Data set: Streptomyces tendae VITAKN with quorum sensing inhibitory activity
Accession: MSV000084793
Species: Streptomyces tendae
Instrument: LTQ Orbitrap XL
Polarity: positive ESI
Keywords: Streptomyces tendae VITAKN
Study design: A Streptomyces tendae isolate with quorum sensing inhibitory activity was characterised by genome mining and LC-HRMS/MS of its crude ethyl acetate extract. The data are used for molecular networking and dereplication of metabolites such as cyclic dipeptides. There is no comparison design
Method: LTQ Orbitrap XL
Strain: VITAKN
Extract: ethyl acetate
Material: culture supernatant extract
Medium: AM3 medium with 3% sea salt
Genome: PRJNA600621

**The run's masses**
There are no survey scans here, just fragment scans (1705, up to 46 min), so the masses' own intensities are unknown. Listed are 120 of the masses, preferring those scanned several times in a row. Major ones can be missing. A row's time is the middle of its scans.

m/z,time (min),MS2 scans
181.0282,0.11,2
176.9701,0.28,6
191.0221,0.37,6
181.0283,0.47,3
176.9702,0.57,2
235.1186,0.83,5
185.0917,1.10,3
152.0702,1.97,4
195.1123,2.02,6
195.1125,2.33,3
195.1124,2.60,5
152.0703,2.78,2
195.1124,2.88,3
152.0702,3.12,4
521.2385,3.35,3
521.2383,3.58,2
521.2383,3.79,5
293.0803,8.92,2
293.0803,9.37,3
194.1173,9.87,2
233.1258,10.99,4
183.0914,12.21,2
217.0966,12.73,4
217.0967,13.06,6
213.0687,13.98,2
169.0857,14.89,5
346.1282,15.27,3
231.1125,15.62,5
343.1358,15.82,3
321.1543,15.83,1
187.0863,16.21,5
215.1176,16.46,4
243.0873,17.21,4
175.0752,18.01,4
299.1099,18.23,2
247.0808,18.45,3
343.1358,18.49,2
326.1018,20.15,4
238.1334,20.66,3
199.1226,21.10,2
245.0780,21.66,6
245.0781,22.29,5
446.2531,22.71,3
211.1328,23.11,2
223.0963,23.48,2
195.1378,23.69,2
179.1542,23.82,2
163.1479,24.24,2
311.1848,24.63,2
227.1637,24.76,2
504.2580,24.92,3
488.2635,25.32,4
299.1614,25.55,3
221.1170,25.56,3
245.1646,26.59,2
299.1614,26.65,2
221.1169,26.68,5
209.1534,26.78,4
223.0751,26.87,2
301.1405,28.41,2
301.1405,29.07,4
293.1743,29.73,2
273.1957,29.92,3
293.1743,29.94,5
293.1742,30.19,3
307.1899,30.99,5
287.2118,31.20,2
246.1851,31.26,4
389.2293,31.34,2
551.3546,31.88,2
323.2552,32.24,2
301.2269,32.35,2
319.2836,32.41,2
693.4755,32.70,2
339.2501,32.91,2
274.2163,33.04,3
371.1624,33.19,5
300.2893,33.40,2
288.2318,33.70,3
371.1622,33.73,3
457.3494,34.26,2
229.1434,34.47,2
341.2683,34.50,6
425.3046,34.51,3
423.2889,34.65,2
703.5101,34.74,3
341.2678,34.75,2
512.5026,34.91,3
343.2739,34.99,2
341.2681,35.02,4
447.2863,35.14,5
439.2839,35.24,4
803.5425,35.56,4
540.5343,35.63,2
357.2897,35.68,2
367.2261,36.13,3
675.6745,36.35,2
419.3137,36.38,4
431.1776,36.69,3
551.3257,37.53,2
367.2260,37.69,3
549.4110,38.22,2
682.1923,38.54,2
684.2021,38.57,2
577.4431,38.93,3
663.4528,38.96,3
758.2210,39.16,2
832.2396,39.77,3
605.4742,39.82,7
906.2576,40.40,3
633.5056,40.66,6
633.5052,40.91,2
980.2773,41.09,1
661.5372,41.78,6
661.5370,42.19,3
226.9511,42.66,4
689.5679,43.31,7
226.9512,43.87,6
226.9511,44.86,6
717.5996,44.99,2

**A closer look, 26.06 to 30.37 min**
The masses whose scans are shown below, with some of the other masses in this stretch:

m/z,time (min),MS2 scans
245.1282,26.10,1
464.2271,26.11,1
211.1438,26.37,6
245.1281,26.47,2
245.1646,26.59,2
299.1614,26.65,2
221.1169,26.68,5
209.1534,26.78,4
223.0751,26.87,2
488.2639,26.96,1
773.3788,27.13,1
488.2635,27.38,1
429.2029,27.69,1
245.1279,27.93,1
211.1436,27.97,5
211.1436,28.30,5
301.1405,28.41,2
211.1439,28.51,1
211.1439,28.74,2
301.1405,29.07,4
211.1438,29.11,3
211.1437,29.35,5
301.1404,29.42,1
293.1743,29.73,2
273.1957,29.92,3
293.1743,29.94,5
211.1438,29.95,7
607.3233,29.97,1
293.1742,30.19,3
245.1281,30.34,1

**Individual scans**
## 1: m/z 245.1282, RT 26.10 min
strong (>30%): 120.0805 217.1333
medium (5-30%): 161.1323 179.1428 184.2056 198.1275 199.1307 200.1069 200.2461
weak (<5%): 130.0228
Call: [M+H]+ of C14H16N2O2; a weak lead is cyclo(L-Phe-D-Pro), O=C1NC(Cc2ccccc2)C(=O)N2CCCC12 or something close to it. Likely class: Carboxylic acids and derivatives.
Ranked candidates for C14H16N2O2 [M+H]+: cyclo(L-Phe-D-Pro), O=C1NC(Cc2ccccc2)C(=O)N2CCCC12 (46%); other (54%)
Peak formulas, by exact mass: 217.1333 C13H17N2O+ (CO lost); 200.1069 C13H14NO+ (CH3NO lost); 161.1323 C12H17+ (C2N2O2 lost); 120.0805 C8H10N+

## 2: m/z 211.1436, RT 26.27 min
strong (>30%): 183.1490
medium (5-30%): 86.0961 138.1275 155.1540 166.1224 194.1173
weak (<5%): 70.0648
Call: C11H19N2O2+; most likely C11H18N2O2 as [M+H]+. No structure assigned.
Peak formulas, by exact mass: 194.1173 C11H16NO2+ (NH3 lost); 183.1490 C10H19N2O+ (CO lost); 166.1224 C10H16NO+ (CH3NO lost); 155.1540 C9H19N2+ (C2O2 lost); 138.1275 C9H16N+ (C2H3NO2 lost); 86.0961 C5H12N+; 70.0648 C4H8N+

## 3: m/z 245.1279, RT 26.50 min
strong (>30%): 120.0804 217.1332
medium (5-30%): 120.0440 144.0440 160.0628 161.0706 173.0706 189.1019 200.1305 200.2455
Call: [M+H]+ of C14H16N2O2; a weak lead is cyclo(L-Phe-D-Pro), O=C1NC(Cc2ccccc2)C(=O)N2CCCC12 or something close to it.
Ranked candidates for C14H16N2O2 [M+H]+: cyclo(L-Phe-D-Pro), O=C1NC(Cc2ccccc2)C(=O)N2CCCC12 (44%); other (56%)
Peak formulas, by exact mass: 217.1332 C13H17N2O+ (CO lost); 189.1019 C11H13N2O+ (C3H4O lost); 173.0706 C10H9N2O+ (C4H8O lost); 161.0706 C9H9N2O+ (C5H8O lost); 160.0628 C9H8N2O+•; 144.0440 C9H6NO+; 120.0804 C8H10N+; 120.0440 C7H6NO+

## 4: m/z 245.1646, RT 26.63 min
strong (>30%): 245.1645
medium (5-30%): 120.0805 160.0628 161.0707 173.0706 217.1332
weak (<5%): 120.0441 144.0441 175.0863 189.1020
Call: C15H21N2O+; most likely C15H20N2O as [M+H]+. No structure assigned.
Ranked candidates for C15H20N2O [M+H]+: 3-ethyl-2-pentylquinazolin-4-one, CCCCCc1nc2ccccc2c(=O)n1CC (35%); R(+)-2-(heptan-3-yl)quinazolin-4(3H)-one, CCCCC(CC)c1nc2ccccc2c(=O)[nH]1 (11%); other (54%)
Peak formulas, by exact mass: 245.1645 C15H21N2O+ precursor; 217.1332 C13H17N2O+ (C2H4 lost); 189.1020 C11H13N2O+ (C4H8 lost); 175.0863 C10H11N2O+ (C5H10 lost); 173.0706 C10H9N2O+ (C5H12 lost); 161.0707 C9H9N2O+ (C6H12 lost); 160.0628 C9H8N2O+•; 144.0441 C9H6NO+; 120.0805 C8H10N+; 120.0441 C7H6NO+

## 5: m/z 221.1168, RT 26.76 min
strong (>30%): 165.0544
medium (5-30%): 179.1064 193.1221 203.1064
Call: C13H17O3+; most likely C13H16O3 as [M+H]+. No structure assigned.
Peak formulas, by exact mass: 203.1064 C13H15O2+ (H2O lost); 193.1221 C12H17O2+ (CO lost); 179.1064 C11H15O2+ (C2H2O lost); 165.0544 C9H9O3+ (C4H8 lost)

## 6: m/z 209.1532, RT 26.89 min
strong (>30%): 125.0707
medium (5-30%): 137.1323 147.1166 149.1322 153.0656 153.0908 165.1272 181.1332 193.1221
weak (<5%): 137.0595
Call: Composition C13H21O2+; not identified further. A better scan would help confirm this. Some main peaks are unassigned, so the spectrum may be mixed.

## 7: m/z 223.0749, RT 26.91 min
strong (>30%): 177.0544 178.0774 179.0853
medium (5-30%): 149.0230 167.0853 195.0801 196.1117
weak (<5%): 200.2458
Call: Tentative composition C15H11O2+.
Ranked candidates for C15H10O2 [M+H]+: 3-Phenylcoumarin, O=c1oc2ccccc2cc1-c1ccccc1 (38%); 2-anthroic acid, O=C(O)c1ccc2cc3ccccc3cc2c1 (9%); other (53%)
Peak formulas, by exact mass: 195.0801 C14H11O+ (CO lost); 179.0853 C14H11+ (CO2 lost); 178.0774 C14H10+•; 167.0853 C13H11+ (C2O2 lost)

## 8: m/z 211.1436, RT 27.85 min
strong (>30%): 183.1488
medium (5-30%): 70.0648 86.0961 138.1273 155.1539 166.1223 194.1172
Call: C11H19N2O2+; most likely C11H18N2O2 as [M+H]+. No structure assigned.
Peak formulas, by exact mass: 194.1172 C11H16NO2+ (NH3 lost); 183.1488 C10H19N2O+ (CO lost); 166.1223 C10H16NO+ (CH3NO lost); 155.1539 C9H19N2+ (C2O2 lost); 138.1273 C9H16N+ (C2H3NO2 lost); 86.0961 C5H12N+; 70.0648 C4H8N+

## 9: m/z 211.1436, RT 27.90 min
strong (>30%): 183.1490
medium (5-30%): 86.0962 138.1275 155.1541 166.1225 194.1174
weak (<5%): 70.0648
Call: C11H19N2O2+; most likely C11H18N2O2 as [M+H]+. No structure assigned. Likely class: Carboxylic acids and derivatives.
Peak formulas, by exact mass: 194.1174 C11H16NO2+ (NH3 lost); 183.1490 C10H19N2O+ (CO lost); 166.1225 C10H16NO+ (CH3NO lost); 155.1541 C9H19N2+ (C2O2 lost); 138.1275 C9H16N+ (C2H3NO2 lost); 86.0962 C5H12N+; 70.0648 C4H8N+

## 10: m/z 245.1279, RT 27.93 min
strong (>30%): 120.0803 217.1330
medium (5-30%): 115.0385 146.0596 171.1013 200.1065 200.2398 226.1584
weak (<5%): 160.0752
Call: [M+H]+ of C14H16N2O2; a weak lead is cyclo(L-Phe-D-Pro), O=C1NC(Cc2ccccc2)C(=O)N2CCCC12 or something close to it. Likely class: Carboxylic acids and derivatives.
Ranked candidates for C14H16N2O2 [M+H]+: cyclo(L-Phe-D-Pro), O=C1NC(Cc2ccccc2)C(=O)N2CCCC12 (46%); other (54%)
Peak formulas, by exact mass: 217.1330 C13H17N2O+ (CO lost); 200.1065 C13H14NO+ (CH3NO lost); 160.0752 C10H10NO+ (C4H7NO lost); 146.0596 C9H8NO+ (C5H9NO lost); 120.0803 C8H10N+

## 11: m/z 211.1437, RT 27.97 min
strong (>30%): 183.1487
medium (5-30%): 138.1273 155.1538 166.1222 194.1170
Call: C11H19N2O2+; most likely C11H18N2O2 as [M+H]+. No structure assigned.
Peak formulas, by exact mass: 194.1170 C11H16NO2+ (NH3 lost); 183.1487 C10H19N2O+ (CO lost); 166.1222 C10H16NO+ (CH3NO lost); 155.1538 C9H19N2+ (C2O2 lost); 138.1273 C9H16N+ (C2H3NO2 lost)

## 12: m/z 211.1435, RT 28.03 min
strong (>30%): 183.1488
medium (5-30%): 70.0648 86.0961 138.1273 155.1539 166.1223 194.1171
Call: C11H19N2O2+; most likely C11H18N2O2 as [M+H]+. No structure assigned.
Peak formulas, by exact mass: 194.1171 C11H16NO2+ (NH3 lost); 183.1488 C10H19N2O+ (CO lost); 166.1223 C10H16NO+ (CH3NO lost); 155.1539 C9H19N2+ (C2O2 lost); 138.1273 C9H16N+ (C2H3NO2 lost); 86.0961 C5H12N+; 70.0648 C4H8N+

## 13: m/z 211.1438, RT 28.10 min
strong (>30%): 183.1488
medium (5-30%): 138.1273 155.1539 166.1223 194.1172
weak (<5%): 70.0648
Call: C11H19N2O2+; most likely C11H18N2O2 as [M+H]+. No structure assigned.
Peak formulas, by exact mass: 194.1172 C11H16NO2+ (NH3 lost); 183.1488 C10H19N2O+ (CO lost); 166.1223 C10H16NO+ (CH3NO lost); 155.1539 C9H19N2+ (C2O2 lost); 138.1273 C9H16N+ (C2H3NO2 lost); 70.0648 C4H8N+

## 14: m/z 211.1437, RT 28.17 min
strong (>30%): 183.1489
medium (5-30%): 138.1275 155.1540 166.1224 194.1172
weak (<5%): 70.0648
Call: C11H19N2O2+; most likely C11H18N2O2 as [M+H]+. No structure assigned.
Peak formulas, by exact mass: 194.1172 C11H16NO2+ (NH3 lost); 183.1489 C10H19N2O+ (CO lost); 166.1224 C10H16NO+ (CH3NO lost); 155.1540 C9H19N2+ (C2O2 lost); 138.1275 C9H16N+ (C2H3NO2 lost); 70.0648 C4H8N+

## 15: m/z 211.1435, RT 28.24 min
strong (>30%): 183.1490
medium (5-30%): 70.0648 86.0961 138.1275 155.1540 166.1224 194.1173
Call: C11H19N2O2+; most likely C11H18N2O2 as [M+H]+. No structure assigned. Likely class: Carboxylic acids and derivatives.
Peak formulas, by exact mass: 194.1173 C11H16NO2+ (NH3 lost); 183.1490 C10H19N2O+ (CO lost); 166.1224 C10H16NO+ (CH3NO lost); 155.1540 C9H19N2+ (C2O2 lost); 138.1275 C9H16N+ (C2H3NO2 lost); 86.0961 C5H12N+; 70.0648 C4H8N+

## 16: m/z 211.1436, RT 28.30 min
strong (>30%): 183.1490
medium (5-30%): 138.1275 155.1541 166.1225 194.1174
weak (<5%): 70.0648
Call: C11H19N2O2+; most likely C11H18N2O2 as [M+H]+. No structure assigned. Likely class: Carboxylic acids and derivatives.
Peak formulas, by exact mass: 194.1174 C11H16NO2+ (NH3 lost); 183.1490 C10H19N2O+ (CO lost); 166.1225 C10H16NO+ (CH3NO lost); 155.1541 C9H19N2+ (C2O2 lost); 138.1275 C9H16N+ (C2H3NO2 lost); 70.0648 C4H8N+

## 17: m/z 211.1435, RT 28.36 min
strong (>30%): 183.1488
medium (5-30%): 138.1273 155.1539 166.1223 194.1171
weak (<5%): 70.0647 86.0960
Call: C11H19N2O2+; most likely C11H18N2O2 as [M+H]+. No structure assigned. Likely class: Carboxylic acids and derivatives.
Peak formulas, by exact mass: 194.1171 C11H16NO2+ (NH3 lost); 183.1488 C10H19N2O+ (CO lost); 166.1223 C10H16NO+ (CH3NO lost); 155.1539 C9H19N2+ (C2O2 lost); 138.1273 C9H16N+ (C2H3NO2 lost); 86.0960 C5H12N+; 70.0647 C4H8N+

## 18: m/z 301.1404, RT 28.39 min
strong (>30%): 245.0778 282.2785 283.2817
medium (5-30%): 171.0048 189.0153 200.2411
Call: Tentative composition C16H22NaO4+. Some main peaks are unassigned, so the spectrum may be mixed.

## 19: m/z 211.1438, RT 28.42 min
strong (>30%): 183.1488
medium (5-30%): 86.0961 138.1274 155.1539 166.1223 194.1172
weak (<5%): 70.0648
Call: C11H19N2O2+; most likely C11H18N2O2 as [M+H]+. No structure assigned.
Peak formulas, by exact mass: 194.1172 C11H16NO2+ (NH3 lost); 183.1488 C10H19N2O+ (CO lost); 166.1223 C10H16NO+ (CH3NO lost); 155.1539 C9H19N2+ (C2O2 lost); 138.1274 C9H16N+ (C2H3NO2 lost); 86.0961 C5H12N+; 70.0648 C4H8N+

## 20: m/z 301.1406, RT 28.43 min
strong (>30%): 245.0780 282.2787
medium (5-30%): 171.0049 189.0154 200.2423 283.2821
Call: Tentative composition C16H22NaO4+.
Peak formulas, by exact mass: 245.0780 C12H14NaO4+ (C4H8 lost); 189.0154 C8H6NaO4+

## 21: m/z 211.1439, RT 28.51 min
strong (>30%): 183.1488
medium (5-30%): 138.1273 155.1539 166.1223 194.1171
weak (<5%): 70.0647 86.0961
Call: C11H19N2O2+; most likely C11H18N2O2 as [M+H]+. No structure assigned.
Peak formulas, by exact mass: 194.1171 C11H16NO2+ (NH3 lost); 183.1488 C10H19N2O+ (CO lost); 166.1223 C10H16NO+ (CH3NO lost); 155.1539 C9H19N2+ (C2O2 lost); 138.1273 C9H16N+ (C2H3NO2 lost); 86.0961 C5H12N+; 70.0647 C4H8N+

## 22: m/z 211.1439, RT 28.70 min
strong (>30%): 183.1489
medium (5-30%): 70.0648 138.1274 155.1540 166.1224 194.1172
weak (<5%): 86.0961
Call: C11H19N2O2+; most likely C11H18N2O2 as [M+H]+. No structure assigned.
Peak formulas, by exact mass: 194.1172 C11H16NO2+ (NH3 lost); 183.1489 C10H19N2O+ (CO lost); 166.1224 C10H16NO+ (CH3NO lost); 155.1540 C9H19N2+ (C2O2 lost); 138.1274 C9H16N+ (C2H3NO2 lost); 86.0961 C5H12N+; 70.0648 C4H8N+

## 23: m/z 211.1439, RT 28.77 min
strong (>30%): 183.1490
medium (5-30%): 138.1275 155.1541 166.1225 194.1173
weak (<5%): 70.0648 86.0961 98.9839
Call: C11H19N2O2+; most likely C11H18N2O2 as [M+H]+. No structure assigned.
Peak formulas, by exact mass: 194.1173 C11H16NO2+ (NH3 lost); 183.1490 C10H19N2O+ (CO lost); 166.1225 C10H16NO+ (CH3NO lost); 155.1541 C9H19N2+ (C2O2 lost); 138.1275 C9H16N+ (C2H3NO2 lost); 86.0961 C5H12N+; 70.0648 C4H8N+

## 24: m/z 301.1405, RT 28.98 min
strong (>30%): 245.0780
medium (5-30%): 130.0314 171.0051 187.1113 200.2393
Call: Tentative composition C16H22NaO4+.
Peak formulas, by exact mass: 245.0780 C12H14NaO4+ (C4H8 lost); 187.1113 C13H15O+

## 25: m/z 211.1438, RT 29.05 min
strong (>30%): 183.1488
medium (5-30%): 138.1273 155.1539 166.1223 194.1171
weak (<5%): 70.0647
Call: C11H19N2O2+; most likely C11H18N2O2 as [M+H]+. No structure assigned.
Peak formulas, by exact mass: 194.1171 C11H16NO2+ (NH3 lost); 183.1488 C10H19N2O+ (CO lost); 166.1223 C10H16NO+ (CH3NO lost); 155.1539 C9H19N2+ (C2O2 lost); 138.1273 C9H16N+ (C2H3NO2 lost); 70.0647 C4H8N+

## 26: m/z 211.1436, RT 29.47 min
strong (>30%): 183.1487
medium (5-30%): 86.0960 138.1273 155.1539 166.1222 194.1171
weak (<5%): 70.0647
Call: C11H19N2O2+; most likely C11H18N2O2 as [M+H]+. No structure assigned.
Peak formulas, by exact mass: 194.1171 C11H16NO2+ (NH3 lost); 183.1487 C10H19N2O+ (CO lost); 166.1222 C10H16NO+ (CH3NO lost); 155.1539 C9H19N2+ (C2O2 lost); 138.1273 C9H16N+ (C2H3NO2 lost); 86.0960 C5H12N+; 70.0647 C4H8N+

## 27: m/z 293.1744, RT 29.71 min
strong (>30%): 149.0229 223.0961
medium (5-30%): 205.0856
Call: C17H25O4+; most likely C17H24O4 as [M+H]+. No structure assigned.
Peak formulas, by exact mass: 223.0961 C12H15O4+ (C5H10 lost); 205.0856 C12H13O3+ (C5H12O lost); 149.0229 C8H5O3+

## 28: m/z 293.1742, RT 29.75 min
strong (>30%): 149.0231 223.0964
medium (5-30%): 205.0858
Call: C17H25O4+; most likely C17H24O4 as [M+H]+. No structure assigned.
Peak formulas, by exact mass: 223.0964 C12H15O4+ (C5H10 lost); 205.0858 C12H13O3+ (C5H12O lost); 149.0231 C8H5O3+

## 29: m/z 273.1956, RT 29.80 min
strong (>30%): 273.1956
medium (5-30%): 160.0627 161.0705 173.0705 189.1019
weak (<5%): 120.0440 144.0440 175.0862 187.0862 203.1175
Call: [M+H]+ of C17H24N2O; best candidate, uncertain: 2-nonyl-3H-quinazolin-4-one, CCCCCCCCCc1nc2ccccc2c(=O)[nH]1. Likely class: Diazanaphthalenes.
Ranked candidates for C17H24N2O [M+H]+: 2-nonyl-3H-quinazolin-4-one, CCCCCCCCCc1nc2ccccc2c(=O)[nH]1 (68%); other (32%)
Peak formulas, by exact mass: 273.1956 C17H25N2O+ precursor; 203.1175 C12H15N2O+ (C5H10 lost); 189.1019 C11H13N2O+ (C6H12 lost); 187.0862 C11H11N2O+ (C6H14 lost); 175.0862 C10H11N2O+ (C7H14 lost); 173.0705 C10H9N2O+; 161.0705 C9H9N2O+; 160.0627 C9H8N2O+•; 144.0440 C9H6NO+; 120.0440 C7H6NO+

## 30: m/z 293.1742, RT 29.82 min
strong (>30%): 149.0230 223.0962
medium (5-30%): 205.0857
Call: C17H25O4+; most likely C17H24O4 as [M+H]+. No structure assigned.
Peak formulas, by exact mass: 223.0962 C12H15O4+ (C5H10 lost); 205.0857 C12H13O3+ (C5H12O lost); 149.0230 C8H5O3+

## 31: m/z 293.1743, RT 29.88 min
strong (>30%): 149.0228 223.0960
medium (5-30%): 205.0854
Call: C17H25O4+; most likely C17H24O4 as [M+H]+. No structure assigned.
Peak formulas, by exact mass: 223.0960 C12H15O4+ (C5H10 lost); 205.0854 C12H13O3+ (C5H12O lost); 149.0228 C8H5O3+

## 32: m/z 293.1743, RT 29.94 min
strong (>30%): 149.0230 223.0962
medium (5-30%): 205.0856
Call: C17H25O4+; most likely C17H24O4 as [M+H]+. No structure assigned. Likely class: Benzene and substituted derivatives.
Peak formulas, by exact mass: 223.0962 C12H15O4+ (C5H10 lost); 205.0856 C12H13O3+ (C5H12O lost); 149.0230 C8H5O3+

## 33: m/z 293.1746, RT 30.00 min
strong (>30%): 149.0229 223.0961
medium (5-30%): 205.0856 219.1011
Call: C17H25O4+; most likely C17H24O4 as [M+H]+. No structure assigned.
Peak formulas, by exact mass: 223.0961 C12H15O4+ (C5H10 lost); 219.1011 C13H15O3+ (C4H10O lost); 205.0856 C12H13O3+ (C5H12O lost); 149.0229 C8H5O3+

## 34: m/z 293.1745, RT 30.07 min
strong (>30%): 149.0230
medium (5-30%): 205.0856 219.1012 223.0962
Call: C17H25O4+; most likely C17H24O4 as [M+H]+. No structure assigned.
Peak formulas, by exact mass: 223.0962 C12H15O4+ (C5H10 lost); 219.1012 C13H15O3+ (C4H10O lost); 205.0856 C12H13O3+ (C5H12O lost); 149.0230 C8H5O3+

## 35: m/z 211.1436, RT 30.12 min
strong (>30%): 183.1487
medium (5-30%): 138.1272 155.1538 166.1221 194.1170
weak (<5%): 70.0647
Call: C11H19N2O2+; most likely C11H18N2O2 as [M+H]+. No structure assigned. Likely class: Carboxylic acids and derivatives.
Peak formulas, by exact mass: 194.1170 C11H16NO2+ (NH3 lost); 183.1487 C10H19N2O+ (CO lost); 166.1221 C10H16NO+ (CH3NO lost); 155.1538 C9H19N2+ (C2O2 lost); 138.1272 C9H16N+ (C2H3NO2 lost); 70.0647 C4H8N+

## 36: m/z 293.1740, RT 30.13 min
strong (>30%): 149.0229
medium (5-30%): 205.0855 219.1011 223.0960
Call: C17H25O4+; most likely C17H24O4 as [M+H]+. No structure assigned. Likely class: Benzene and substituted derivatives.
Peak formulas, by exact mass: 223.0960 C12H15O4+ (C5H10 lost); 219.1011 C13H15O3+ (C4H10O lost); 205.0855 C12H13O3+ (C5H12O lost); 149.0229 C8H5O3+

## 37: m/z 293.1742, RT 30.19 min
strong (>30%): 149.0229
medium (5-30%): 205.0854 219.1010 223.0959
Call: C17H25O4+; most likely C17H24O4 as [M+H]+. No structure assigned.
Peak formulas, by exact mass: 223.0959 C12H15O4+ (C5H10 lost); 219.1010 C13H15O3+ (C4H10O lost); 205.0854 C12H13O3+ (C5H12O lost); 149.0229 C8H5O3+

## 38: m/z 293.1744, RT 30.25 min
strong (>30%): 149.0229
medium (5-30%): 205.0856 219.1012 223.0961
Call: C17H25O4+; most likely C17H24O4 as [M+H]+. No structure assigned. Likely class: Benzene and substituted derivatives.
Peak formulas, by exact mass: 223.0961 C12H15O4+ (C5H10 lost); 219.1012 C13H15O3+ (C4H10O lost); 205.0856 C12H13O3+ (C5H12O lost); 149.0229 C8H5O3+

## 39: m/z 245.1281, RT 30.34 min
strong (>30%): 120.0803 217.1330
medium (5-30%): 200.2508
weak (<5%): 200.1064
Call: [M+H]+ of C14H16N2O2; a weak lead is cyclo(L-Phe-D-Pro), O=C1NC(Cc2ccccc2)C(=O)N2CCCC12 or something close to it.
Ranked candidates for C14H16N2O2 [M+H]+: cyclo(L-Phe-D-Pro), O=C1NC(Cc2ccccc2)C(=O)N2CCCC12 (47%); other (53%)
Peak formulas, by exact mass: 217.1330 C13H17N2O+ (CO lost); 200.1064 C13H14NO+ (CH3NO lost); 120.0803 C8H10N+

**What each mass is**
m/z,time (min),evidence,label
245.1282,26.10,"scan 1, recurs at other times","tentatively cyclo(L-Phe-D-Pro) or an isomer, C14H16N2O2 [M+H]+ (perhaps background, or a peak's tail)"
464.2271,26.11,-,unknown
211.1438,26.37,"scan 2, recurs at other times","probably C11H18N2O2 [M+H]+ (perhaps background, or a peak's tail)"
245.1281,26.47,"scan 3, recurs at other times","tentatively cyclo(L-Phe-D-Pro) or an isomer, C14H16N2O2 [M+H]+ (perhaps background, or a peak's tail)"
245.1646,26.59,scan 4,probably C15H20N2O [M+H]+
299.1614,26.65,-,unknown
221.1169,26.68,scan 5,probably C13H16O3 [M+H]+
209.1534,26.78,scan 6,probably C13H21O2+ (the spectrum may be mixed)
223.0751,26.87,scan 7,tentatively C15H11O2+
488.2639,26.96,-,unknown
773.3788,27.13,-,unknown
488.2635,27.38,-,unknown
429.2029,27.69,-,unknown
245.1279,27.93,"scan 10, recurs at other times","tentatively cyclo(L-Phe-D-Pro) or an isomer, C14H16N2O2 [M+H]+ (perhaps background, or a peak's tail)"
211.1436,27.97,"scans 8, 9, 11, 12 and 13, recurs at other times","probably C11H18N2O2 [M+H]+ (perhaps background, or a peak's tail)"
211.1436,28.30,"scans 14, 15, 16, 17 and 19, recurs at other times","probably C11H18N2O2 [M+H]+ (perhaps background, or a peak's tail)"
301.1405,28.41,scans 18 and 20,tentatively C16H22NaO4+ (the spectrum may be mixed)
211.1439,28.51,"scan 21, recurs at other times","probably C11H18N2O2 [M+H]+ (perhaps background, or a peak's tail)"
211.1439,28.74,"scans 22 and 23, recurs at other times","probably C11H18N2O2 [M+H]+ (perhaps background, or a peak's tail)"
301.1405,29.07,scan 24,tentatively C16H22NaO4+
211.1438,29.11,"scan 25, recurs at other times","probably C11H18N2O2 [M+H]+ (perhaps background, or a peak's tail)"
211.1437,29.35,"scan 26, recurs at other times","probably C11H18N2O2 [M+H]+ (perhaps background, or a peak's tail)"
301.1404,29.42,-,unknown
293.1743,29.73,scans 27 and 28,probably C17H24O4 [M+H]+
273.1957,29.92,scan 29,"tentatively 2-nonyl-3H-quinazolin-4-one, C17H24N2O [M+H]+"
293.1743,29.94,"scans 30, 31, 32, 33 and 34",probably C17H24O4 [M+H]+
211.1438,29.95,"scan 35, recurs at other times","probably C11H18N2O2 [M+H]+ (perhaps background, or a peak's tail)"
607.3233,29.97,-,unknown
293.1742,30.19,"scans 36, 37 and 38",probably C17H24O4 [M+H]+
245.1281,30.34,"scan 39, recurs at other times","tentatively cyclo(L-Phe-D-Pro) or an isomer, C14H16N2O2 [M+H]+ (perhaps background, or a peak's tail)"